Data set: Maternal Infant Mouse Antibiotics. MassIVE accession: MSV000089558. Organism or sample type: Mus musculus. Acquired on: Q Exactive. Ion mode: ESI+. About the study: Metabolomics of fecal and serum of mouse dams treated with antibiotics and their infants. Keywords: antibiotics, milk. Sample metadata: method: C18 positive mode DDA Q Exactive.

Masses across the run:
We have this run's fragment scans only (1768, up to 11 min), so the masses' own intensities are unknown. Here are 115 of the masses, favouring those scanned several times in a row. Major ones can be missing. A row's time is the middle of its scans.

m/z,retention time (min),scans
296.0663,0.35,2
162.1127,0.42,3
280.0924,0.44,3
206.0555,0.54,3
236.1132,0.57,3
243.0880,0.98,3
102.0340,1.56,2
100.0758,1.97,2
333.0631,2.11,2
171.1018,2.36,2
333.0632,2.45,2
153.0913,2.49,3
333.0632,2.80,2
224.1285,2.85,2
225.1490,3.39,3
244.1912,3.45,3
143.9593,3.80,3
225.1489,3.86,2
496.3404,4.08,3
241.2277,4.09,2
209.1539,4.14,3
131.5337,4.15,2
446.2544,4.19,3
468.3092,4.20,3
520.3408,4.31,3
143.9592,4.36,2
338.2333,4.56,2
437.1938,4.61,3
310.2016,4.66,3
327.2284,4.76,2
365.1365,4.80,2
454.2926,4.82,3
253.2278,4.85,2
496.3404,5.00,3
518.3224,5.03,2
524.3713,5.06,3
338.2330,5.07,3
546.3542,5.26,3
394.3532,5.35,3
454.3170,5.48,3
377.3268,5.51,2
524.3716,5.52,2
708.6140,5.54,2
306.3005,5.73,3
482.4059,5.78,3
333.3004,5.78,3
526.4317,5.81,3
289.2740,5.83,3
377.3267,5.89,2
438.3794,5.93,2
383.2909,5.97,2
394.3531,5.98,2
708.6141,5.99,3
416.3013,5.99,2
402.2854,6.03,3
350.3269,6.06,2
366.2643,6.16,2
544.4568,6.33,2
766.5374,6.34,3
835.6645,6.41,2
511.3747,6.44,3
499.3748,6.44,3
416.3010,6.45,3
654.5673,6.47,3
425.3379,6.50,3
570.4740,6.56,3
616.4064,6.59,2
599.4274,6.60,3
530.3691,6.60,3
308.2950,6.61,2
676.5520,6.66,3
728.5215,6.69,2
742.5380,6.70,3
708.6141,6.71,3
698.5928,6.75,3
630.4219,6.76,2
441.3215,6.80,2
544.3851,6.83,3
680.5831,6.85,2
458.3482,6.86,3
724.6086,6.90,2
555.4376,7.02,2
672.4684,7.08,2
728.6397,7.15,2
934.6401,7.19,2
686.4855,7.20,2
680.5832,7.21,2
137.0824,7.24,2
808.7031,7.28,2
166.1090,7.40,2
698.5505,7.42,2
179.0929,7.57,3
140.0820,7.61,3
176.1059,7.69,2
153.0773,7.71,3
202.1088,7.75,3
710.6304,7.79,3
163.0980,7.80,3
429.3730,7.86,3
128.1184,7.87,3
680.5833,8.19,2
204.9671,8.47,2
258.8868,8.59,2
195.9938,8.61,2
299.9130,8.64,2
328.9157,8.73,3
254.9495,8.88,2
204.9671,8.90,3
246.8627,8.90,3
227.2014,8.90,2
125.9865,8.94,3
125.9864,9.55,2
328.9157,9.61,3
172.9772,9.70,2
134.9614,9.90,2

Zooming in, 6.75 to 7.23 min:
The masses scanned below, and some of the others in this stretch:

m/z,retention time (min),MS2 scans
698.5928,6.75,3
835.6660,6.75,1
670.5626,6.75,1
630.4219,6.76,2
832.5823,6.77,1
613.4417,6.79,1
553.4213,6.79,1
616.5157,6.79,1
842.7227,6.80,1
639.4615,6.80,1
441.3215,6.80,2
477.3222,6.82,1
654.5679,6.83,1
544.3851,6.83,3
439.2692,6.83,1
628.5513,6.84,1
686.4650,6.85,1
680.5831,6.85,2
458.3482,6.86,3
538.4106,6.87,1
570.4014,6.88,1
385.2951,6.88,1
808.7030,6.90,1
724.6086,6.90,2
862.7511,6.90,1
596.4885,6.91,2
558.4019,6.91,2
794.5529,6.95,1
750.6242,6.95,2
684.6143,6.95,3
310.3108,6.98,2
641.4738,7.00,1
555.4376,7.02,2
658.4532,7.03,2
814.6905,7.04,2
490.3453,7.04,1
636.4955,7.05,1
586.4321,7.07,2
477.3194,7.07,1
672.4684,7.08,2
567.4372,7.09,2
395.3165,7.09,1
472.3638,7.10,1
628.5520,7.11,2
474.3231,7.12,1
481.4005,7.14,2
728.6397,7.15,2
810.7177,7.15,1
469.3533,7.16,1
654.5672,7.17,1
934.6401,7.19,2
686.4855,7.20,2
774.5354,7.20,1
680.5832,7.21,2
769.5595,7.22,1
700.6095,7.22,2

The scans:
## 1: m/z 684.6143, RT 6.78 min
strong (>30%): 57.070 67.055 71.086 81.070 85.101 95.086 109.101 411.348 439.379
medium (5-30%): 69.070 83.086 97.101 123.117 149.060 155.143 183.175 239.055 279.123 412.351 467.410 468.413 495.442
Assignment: Level 3: TG 38:0 | C41H78O6 | [M+NH4]+. Only the total of carbons and double bonds is known.
Peaks: 495.442 = C31H59O4+ | 467.410 = C29H55O4+ | 439.379 = C27H51O4+ | 411.348 = C25H47O4+ | 183.175 = C12H23O+ | 155.143 = C10H19O+ | 149.060 = C9H9O2+ | 123.117 = C9H15+ | 109.101 = C8H13+ | 97.101 = C7H13+ | 95.086 = C7H11+ | 85.101 = C6H13+ | 83.086 = C6H11+ | 81.070 = C6H9+ | 71.086 = C5H11+ | 69.070 = C5H9+ | 67.055 = C5H7+ | 57.070 = C4H9+

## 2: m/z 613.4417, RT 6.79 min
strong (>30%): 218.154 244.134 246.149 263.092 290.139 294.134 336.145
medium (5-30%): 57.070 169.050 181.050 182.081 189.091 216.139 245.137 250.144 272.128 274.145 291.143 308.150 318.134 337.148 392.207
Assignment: Fragments with one fitting formula: 169.050 C8H9O4+.

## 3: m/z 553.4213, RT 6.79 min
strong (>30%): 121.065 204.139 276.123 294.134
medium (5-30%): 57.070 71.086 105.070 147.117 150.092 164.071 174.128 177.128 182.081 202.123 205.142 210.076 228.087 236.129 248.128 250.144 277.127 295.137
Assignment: Best ion formula, uncertain: C31H57N2O6+. This ion alone may not settle the call.
Peaks: 294.134 = C15H20NO5+ | 276.123 = C15H18NO4+ | 250.144 = C14H20NO3+ | 248.128 = C14H18NO3+ | 236.129 = C13H18NO3+ | 228.087 = C10H14NO5+ | 210.076 = C10H12NO4+ | 204.139 = C13H18NO+ | 202.123 = C13H16NO+ | 182.081 = C9H12NO3+ | 177.128 = C12H17O+ | 174.128 = C12H16N+ | 164.071 = C9H10NO2+ | 150.092 = C9H12NO+ | 147.117 = C11H15+ | 121.065 = C8H9O+ | 105.070 = C8H9+ | 71.086 = C5H11+ | 57.070 = C4H9+

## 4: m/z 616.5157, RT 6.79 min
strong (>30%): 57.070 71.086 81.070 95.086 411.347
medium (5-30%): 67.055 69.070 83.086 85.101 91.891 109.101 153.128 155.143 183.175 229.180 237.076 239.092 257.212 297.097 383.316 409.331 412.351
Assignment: Best ion formula, uncertain: C35H70NO7+.
Peaks: 411.347 = C25H47O4+ | 383.316 = C23H43O4+ | 257.212 = C15H29O3+ | 239.092 = C12H15O5+ | 229.180 = C13H25O3+ | 183.175 = C12H23O+ | 155.143 = C10H19O+ | 153.128 = C10H17O+ | 109.101 = C8H13+ | 95.086 = C7H11+ | 85.101 = C6H13+ | 83.086 = C6H11+ | 81.070 = C6H9+ | 71.086 = C5H11+ | 69.070 = C5H9+ | 67.055 = C5H7+ | 57.070 = C4H9+

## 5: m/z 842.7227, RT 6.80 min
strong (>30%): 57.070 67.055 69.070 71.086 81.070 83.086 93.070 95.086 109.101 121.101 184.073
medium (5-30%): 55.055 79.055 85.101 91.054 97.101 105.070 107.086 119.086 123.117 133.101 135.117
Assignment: Formula only (level 4): ion C53H96NO6+; adduct uncertain.
Peaks: 135.117 = C10H15+ | 133.101 = C10H13+ | 123.117 = C9H15+ | 121.101 = C9H13+ | 119.086 = C9H11+ | 109.101 = C8H13+ | 107.086 = C8H11+ | 105.070 = C8H9+ | 97.101 = C7H13+ | 95.086 = C7H11+ | 93.070 = C7H9+ | 91.054 = C7H7+ | 85.101 = C6H13+ | 83.086 = C6H11+ | 81.070 = C6H9+ | 79.055 = C6H7+ | 71.086 = C5H11+ | 69.070 = C5H9+ | 67.055 = C5H7+ | 57.070 = C4H9+ | 55.055 = C4H7+

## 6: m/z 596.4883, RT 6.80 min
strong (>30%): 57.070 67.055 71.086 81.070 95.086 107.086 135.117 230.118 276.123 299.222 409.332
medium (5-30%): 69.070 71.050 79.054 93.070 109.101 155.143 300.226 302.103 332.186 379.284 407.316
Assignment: Ion formula C35H66NO6+; adduct and structure open. Class: Glycerolipids.
Peaks: 409.332 = C25H45O4+ | 407.316 = C25H43O4+ | 379.284 = C23H39O4+ | 299.222 = C17H31O4+ | 230.118 = C14H16NO2+ | 155.143 = C10H19O+ | 135.117 = C10H15+ | 109.101 = C8H13+ | 107.086 = C8H11+ | 95.086 = C7H11+ | 93.070 = C7H9+ | 81.070 = C6H9+ | 79.054 = C6H7+ | 71.086 = C5H11+ | 71.050 = C4H7O+ | 69.070 = C5H9+ | 67.055 = C5H7+ | 57.070 = C4H9+

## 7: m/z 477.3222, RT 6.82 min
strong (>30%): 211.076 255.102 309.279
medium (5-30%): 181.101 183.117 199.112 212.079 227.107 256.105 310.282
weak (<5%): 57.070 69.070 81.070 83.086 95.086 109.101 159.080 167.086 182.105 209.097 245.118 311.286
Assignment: Best ion formula, uncertain: C28H45O6+.
Peaks: 309.279 = C20H37O2+ | 255.102 = C16H15O3+ | 227.107 = C15H15O2+ | 211.076 = C14H11O2+ | 199.112 = C14H15O+ | 183.117 = C14H15+ | 181.101 = C14H13+

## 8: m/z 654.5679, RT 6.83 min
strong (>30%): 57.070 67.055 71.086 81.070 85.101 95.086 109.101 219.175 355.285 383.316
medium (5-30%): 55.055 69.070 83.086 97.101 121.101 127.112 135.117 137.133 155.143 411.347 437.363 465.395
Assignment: Lipid: TG 36:1 (C39H72O6, [M+NH4]+).
Peaks: 465.395 = C29H53O4+ | 437.363 = C27H49O4+ | 411.347 = C25H47O4+ | 383.316 = C23H43O4+ | 355.285 = C21H39O4+ | 219.175 = C15H23O+ | 155.143 = C10H19O+ | 137.133 = C10H17+ | 135.117 = C10H15+ | 127.112 = C8H15O+ | 121.101 = C9H13+ | 109.101 = C8H13+ | 97.101 = C7H13+ | 95.086 = C7H11+ | 85.101 = C6H13+ | 83.086 = C6H11+ | 81.070 = C6H9+ | 71.086 = C5H11+ | 69.070 = C5H9+ | 67.055 = C5H7+ | 57.070 = C4H9+ | 55.055 = C4H7+

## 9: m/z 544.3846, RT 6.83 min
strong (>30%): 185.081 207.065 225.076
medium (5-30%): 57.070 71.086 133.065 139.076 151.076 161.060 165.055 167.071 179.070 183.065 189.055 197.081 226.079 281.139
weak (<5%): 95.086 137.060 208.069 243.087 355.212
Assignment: C29H54NO8+; most likely C29H50O8 as [M+NH4]+. No structure assigned. A better scan would help confirm this.
Peaks: 355.212 = C19H31O6+ | 281.139 = C15H21O5+ | 243.087 = C11H15O6+ | 225.076 = C11H13O5+ | 207.065 = C11H11O4+ | 197.081 = C10H13O4+ | 189.055 = C11H9O3+ | 185.081 = C9H13O4+ | 183.065 = C9H11O4+ | 179.070 = C10H11O3+ | 167.071 = C9H11O3+ | 165.055 = C9H9O3+ | 161.060 = C10H9O2+ | 151.076 = C9H11O2+ | 139.076 = C8H11O2+ | 137.060 = C8H9O2+ | 133.065 = C9H9O+ | 95.086 = C7H11+ | 71.086 = C5H11+ | 57.070 = C4H9+

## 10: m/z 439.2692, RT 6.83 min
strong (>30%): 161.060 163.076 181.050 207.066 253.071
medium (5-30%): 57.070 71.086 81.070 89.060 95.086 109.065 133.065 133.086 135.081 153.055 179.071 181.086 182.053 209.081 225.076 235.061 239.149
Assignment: Ranked ion formulas (unconfirmed): C24H39O7+, score 0.78. Under C24H39O7+: assigned product ions: 253.071 C12H13O6+, 239.149 C10H23O6+, 235.061 C12H11O5+, 225.076 C11H13O5+, 209.081 C11H13O4+, 207.066 C11H11O4+, 181.086 C10H13O3+, 181.050 C9H9O4+, 179.071 C10H11O3+, 163.076 C10H11O2+, 161.060 C10H9O2+, 153.055 C8H9O3+, 135.081 C9H11O+, 133.065 C9H9O+, 109.065 C7H9O+, 95.086 C7H11+, 81.070 C6H9+, 71.086 C5H11+, 57.070 C4H9+.

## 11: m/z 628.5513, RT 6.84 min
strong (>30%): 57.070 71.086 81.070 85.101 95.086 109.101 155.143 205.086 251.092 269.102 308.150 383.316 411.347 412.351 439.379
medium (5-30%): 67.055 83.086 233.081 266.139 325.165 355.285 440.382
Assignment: Ion formula C37H74NO6+; adduct and structure open. Class: Glycerolipids.
Peaks: 439.379 = C27H51O4+ | 411.347 = C25H47O4+ | 383.316 = C23H43O4+ | 355.285 = C21H39O4+ | 205.086 = C12H13O3+ | 155.143 = C10H19O+ | 109.101 = C8H13+ | 95.086 = C7H11+ | 85.101 = C6H13+ | 83.086 = C6H11+ | 81.070 = C6H9+ | 71.086 = C5H11+ | 67.055 = C5H7+ | 57.070 = C4H9+

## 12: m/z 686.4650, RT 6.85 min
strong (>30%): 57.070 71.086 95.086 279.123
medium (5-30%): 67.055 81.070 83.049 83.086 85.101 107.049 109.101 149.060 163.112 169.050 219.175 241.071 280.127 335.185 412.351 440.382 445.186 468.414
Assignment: C40H64NO8+; most likely C40H60O8 as [M+NH4]+. No structure assigned. Class: Benzene and substituted derivatives. A better scan would help confirm this.
Peaks: 445.186 = C24H29O8+ | 335.185 = C19H27O5+ | 279.123 = C15H19O5+ | 241.071 = C11H13O6+ | 219.175 = C15H23O+ | 169.050 = C8H9O4+ | 163.112 = C11H15O+ | 149.060 = C9H9O2+ | 109.101 = C8H13+ | 107.049 = C7H7O+ | 95.086 = C7H11+ | 85.101 = C6H13+ | 83.086 = C6H11+ | 83.049 = C5H7O+ | 81.070 = C6H9+ | 71.086 = C5H11+ | 67.055 = C5H7+ | 57.070 = C4H9+
Structure candidates for C40H60O8 [M+NH4]+, most likely first: CC(C)(C)c1cc(CCC(=O)OCC2(COC(=O)CCc3cc(C(C)(C)C)c(O)c(C(C)(C)C)c3)COCOC2)cc(C(C)(C)C)c1O (in silico), p=0.10 | CC(COC=O)(COC(=O)CCc1cc(C(C)(C)C)c(O)c(C(C)(C)C)c1)COC(=O)CCc1cc(C(C)(C)C)c(O)c(C(C)(C)C)c1, p=0.04 | something else, p=0.86

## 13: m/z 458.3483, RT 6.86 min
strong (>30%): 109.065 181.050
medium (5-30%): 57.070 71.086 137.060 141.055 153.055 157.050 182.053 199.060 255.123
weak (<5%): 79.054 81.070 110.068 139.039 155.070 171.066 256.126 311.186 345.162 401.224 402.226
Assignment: Ion formula C25H48NO6+; adduct and structure open.
Peaks: 199.060 = C9H11O5+ | 181.050 = C9H9O4+ | 157.050 = C7H9O4+ | 153.055 = C8H9O3+ | 141.055 = C7H9O3+ | 137.060 = C8H9O2+ | 109.065 = C7H9O+ | 81.070 = C6H9+ | 71.086 = C5H11+ | 57.070 = C4H9+

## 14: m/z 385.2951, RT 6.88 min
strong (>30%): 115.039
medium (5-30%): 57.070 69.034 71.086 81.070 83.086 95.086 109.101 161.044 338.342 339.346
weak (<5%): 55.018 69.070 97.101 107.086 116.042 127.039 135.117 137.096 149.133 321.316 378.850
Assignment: C22H41O5+; most likely C22H40O5 as [M+H]+. No structure assigned. Class: Fatty Acyls.
Peaks: 161.044 = C6H9O5+ | 149.133 = C11H17+ | 115.039 = C5H7O3+ | 109.101 = C8H13+ | 97.101 = C7H13+ | 95.086 = C7H11+ | 83.086 = C6H11+ | 81.070 = C6H9+ | 71.086 = C5H11+ | 69.034 = C4H5O+ | 57.070 = C4H9+

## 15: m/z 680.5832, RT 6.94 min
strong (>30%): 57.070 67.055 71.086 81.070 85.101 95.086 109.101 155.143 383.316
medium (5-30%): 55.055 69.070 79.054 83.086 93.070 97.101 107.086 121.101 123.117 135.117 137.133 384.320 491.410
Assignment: triacylglycerol; TG 38:2; C41H74O6; [M+NH4]+.
Peaks: 491.410 = C31H55O4+ | 383.316 = C23H43O4+ | 155.143 = C10H19O+ | 137.133 = C10H17+ | 135.117 = C10H15+ | 123.117 = C9H15+ | 121.101 = C9H13+ | 109.101 = C8H13+ | 107.086 = C8H11+ | 97.101 = C7H13+ | 95.086 = C7H11+ | 93.070 = C7H9+ | 85.101 = C6H13+ | 83.086 = C6H11+ | 81.070 = C6H9+ | 79.054 = C6H7+ | 71.086 = C5H11+ | 69.070 = C5H9+ | 67.055 = C5H7+ | 57.070 = C4H9+ | 55.055 = C4H7+

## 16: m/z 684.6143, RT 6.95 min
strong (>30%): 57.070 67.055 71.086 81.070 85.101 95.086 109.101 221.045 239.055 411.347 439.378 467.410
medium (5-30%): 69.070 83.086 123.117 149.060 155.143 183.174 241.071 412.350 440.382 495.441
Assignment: Lipid: TG 38:0 (C41H78O6, [M+NH4]+). Only the total of carbons and double bonds is known.
Peaks: 495.441 = C31H59O4+ | 467.410 = C29H55O4+ | 439.378 = C27H51O4+ | 411.347 = C25H47O4+ | 183.174 = C12H23O+ | 155.143 = C10H19O+ | 149.060 = C9H9O2+ | 123.117 = C9H15+ | 109.101 = C8H13+ | 95.086 = C7H11+ | 85.101 = C6H13+ | 83.086 = C6H11+ | 81.070 = C6H9+ | 71.086 = C5H11+ | 69.070 = C5H9+ | 67.055 = C5H7+ | 57.070 = C4H9+

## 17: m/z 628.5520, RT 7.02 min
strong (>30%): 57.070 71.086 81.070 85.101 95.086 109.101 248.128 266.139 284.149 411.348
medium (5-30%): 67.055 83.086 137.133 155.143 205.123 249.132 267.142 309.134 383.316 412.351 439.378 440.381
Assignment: Ion formula C37H74NO6+; adduct and structure open. Class: Glycerolipids.
Peaks: 439.378 = C27H51O4+ | 411.348 = C25H47O4+ | 383.316 = C23H43O4+ | 205.123 = C13H17O2+ | 155.143 = C10H19O+ | 137.133 = C10H17+ | 109.101 = C8H13+ | 95.086 = C7H11+ | 85.101 = C6H13+ | 83.086 = C6H11+ | 81.070 = C6H9+ | 71.086 = C5H11+ | 67.055 = C5H7+ | 57.070 = C4H9+

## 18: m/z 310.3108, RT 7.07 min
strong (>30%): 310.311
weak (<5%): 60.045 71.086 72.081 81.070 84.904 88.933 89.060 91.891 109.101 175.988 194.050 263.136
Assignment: Ion formula C20H40NO+; adduct and structure open.
Peaks: 310.311 = C20H40NO+ precursor | 109.101 = C8H13+ | 81.070 = C6H9+ | 72.081 = C4H10N+ | 71.086 = C5H11+ | 60.045 = C2H6NO+
Structure candidates, most likely first: NAE 18:0, CCCCCCCCCCCCCCCCCC(=O)NCCO as [M+H-H2O]+, p=0.23 | 1-Hexadecanoylpyrrolidine, CCCCCCCCCCCCCCCC(=O)N1CCCC1 as [M+H]+, p=0.13 | something else, p=0.64

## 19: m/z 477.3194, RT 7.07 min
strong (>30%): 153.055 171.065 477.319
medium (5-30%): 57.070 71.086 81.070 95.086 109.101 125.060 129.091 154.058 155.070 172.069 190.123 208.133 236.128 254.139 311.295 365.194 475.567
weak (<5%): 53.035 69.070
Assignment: Best ion formula, uncertain: C26H46NaO6+.
Peaks: 477.319 = C26H46NaO6+ precursor | 365.194 = C18H30NaO6+ | 311.295 = C20H39O2+ | 171.065 = C8H11O4+ | 155.070 = C8H11O3+ | 153.055 = C8H9O3+ | 129.091 = C7H13O2+ | 125.060 = C7H9O2+ | 109.101 = C8H13+ | 95.086 = C7H11+ | 81.070 = C6H9+ | 71.086 = C5H11+ | 69.070 = C5H9+ | 57.070 = C4H9+

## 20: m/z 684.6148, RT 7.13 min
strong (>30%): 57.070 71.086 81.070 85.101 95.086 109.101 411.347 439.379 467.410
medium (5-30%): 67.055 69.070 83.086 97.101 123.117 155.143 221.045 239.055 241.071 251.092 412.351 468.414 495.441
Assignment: [M+NH4]+ of TG 38:0, C41H78O6 (rule-based lipid annotation). Only the total of carbons and double bonds is known.
Peaks: 495.441 = C31H59O4+ | 467.410 = C29H55O4+ | 439.379 = C27H51O4+ | 411.347 = C25H47O4+ | 155.143 = C10H19O+ | 123.117 = C9H15+ | 109.101 = C8H13+ | 97.101 = C7H13+ | 95.086 = C7H11+ | 85.101 = C6H13+ | 83.086 = C6H11+ | 81.070 = C6H9+ | 71.086 = C5H11+ | 69.070 = C5H9+ | 67.055 = C5H7+ | 57.070 = C4H9+

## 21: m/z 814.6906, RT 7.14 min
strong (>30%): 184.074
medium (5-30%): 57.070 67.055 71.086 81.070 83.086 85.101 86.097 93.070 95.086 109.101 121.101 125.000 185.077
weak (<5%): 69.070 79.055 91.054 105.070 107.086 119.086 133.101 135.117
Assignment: Fragments with one fitting formula: 121.101 C9H13+, 109.101 C8H13+, 95.086 C7H11+, 93.070 C7H9+, 86.097 C5H12N+, 85.101 C6H13+, 83.086 C6H11+, 81.070 C6H9+, 71.086 C5H11+, 67.055 C5H7+.

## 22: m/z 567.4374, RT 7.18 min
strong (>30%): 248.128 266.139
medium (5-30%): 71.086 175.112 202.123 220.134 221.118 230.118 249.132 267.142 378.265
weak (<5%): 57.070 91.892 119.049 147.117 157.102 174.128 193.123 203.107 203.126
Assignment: Best ion formula, uncertain: C32H59N2O6+.
Peaks: 378.265 = C22H36NO4+ | 266.139 = C14H20NO4+ | 248.128 = C14H18NO3+ | 230.118 = C14H16NO2+ | 221.118 = C13H17O3+ | 220.134 = C13H18NO2+ | 202.123 = C13H16NO+ | 175.112 = C12H15O+ | 147.117 = C11H15+ | 71.086 = C5H11+

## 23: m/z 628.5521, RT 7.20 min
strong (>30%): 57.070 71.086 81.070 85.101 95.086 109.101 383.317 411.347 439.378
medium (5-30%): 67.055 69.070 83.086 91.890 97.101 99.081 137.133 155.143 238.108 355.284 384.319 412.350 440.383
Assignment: Level 3: TG 34:0 | C37H70O6 | [M+NH4]+. Only the total of carbons and double bonds is known.
Peaks: 439.378 = C27H51O4+ | 411.347 = C25H47O4+ | 383.317 = C23H43O4+ | 355.284 = C21H39O4+ | 155.143 = C10H19O+ | 137.133 = C10H17+ | 109.101 = C8H13+ | 99.081 = C6H11O+ | 97.101 = C7H13+ | 95.086 = C7H11+ | 85.101 = C6H13+ | 83.086 = C6H11+ | 81.070 = C6H9+ | 71.086 = C5H11+ | 69.070 = C5H9+ | 67.055 = C5H7+ | 57.070 = C4H9+

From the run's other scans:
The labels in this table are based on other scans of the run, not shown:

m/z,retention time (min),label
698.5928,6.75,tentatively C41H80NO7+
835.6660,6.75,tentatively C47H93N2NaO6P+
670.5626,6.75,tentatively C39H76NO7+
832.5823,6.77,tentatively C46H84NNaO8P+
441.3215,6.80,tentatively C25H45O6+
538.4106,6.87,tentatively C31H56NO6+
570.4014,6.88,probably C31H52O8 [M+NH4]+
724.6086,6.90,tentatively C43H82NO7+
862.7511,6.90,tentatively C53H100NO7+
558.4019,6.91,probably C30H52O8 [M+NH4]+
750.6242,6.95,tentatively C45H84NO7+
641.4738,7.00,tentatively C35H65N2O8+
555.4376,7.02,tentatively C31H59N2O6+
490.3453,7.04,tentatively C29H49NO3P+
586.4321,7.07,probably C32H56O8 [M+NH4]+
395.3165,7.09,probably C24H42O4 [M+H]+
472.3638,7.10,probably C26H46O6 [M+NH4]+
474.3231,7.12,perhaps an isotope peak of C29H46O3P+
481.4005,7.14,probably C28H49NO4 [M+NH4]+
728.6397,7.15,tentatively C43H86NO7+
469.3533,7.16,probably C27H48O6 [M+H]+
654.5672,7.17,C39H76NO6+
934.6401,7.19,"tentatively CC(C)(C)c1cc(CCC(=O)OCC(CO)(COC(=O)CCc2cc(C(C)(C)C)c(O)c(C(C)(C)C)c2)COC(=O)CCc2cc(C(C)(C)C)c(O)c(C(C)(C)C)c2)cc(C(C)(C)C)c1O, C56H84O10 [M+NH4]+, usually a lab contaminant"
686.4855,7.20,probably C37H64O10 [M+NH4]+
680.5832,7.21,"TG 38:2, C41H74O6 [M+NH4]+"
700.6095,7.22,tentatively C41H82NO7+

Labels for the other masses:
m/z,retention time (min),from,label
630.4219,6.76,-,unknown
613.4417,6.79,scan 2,unknown
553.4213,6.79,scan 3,tentatively C31H57N2O6+
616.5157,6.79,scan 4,tentatively C35H70NO7+
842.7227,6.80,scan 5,C53H96NO6+
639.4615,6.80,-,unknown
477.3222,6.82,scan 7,tentatively C28H45O6+
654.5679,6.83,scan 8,"TG 36:1, C39H72O6 [M+NH4]+"
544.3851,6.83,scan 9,probably C29H50O8 [M+NH4]+
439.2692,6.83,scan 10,unknown
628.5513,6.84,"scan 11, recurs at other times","C37H74NO6+ (perhaps background, or a peak's tail)"
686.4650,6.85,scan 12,probably C40H60O8 [M+NH4]+
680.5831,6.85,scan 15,"TG 38:2, C41H74O6 [M+NH4]+"
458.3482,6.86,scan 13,C25H48NO6+
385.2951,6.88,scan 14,probably C22H40O5 [M+H]+
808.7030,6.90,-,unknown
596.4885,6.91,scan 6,C35H66NO6+
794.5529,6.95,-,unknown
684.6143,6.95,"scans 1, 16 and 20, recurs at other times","TG 38:0, C41H78O6 [M+NH4]+ (perhaps background, or a peak's tail)"
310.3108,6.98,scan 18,C20H40NO+
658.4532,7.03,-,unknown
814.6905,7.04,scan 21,unknown
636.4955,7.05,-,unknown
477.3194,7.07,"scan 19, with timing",probably [M+Na]+ of the molecule that gives 472.3638 (C26H46O6)
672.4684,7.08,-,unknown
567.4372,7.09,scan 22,tentatively C32H59N2O6+
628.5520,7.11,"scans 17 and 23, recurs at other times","TG 34:0, C37H70O6 [M+NH4]+ (perhaps background, or a peak's tail)"
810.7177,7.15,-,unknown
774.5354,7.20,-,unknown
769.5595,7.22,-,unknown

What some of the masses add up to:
- At 7.10 min, 2 masses probably come from one molecule, C26H46O6: 472.3638 [M+NH4]+ and 477.3194 [M+Na]+.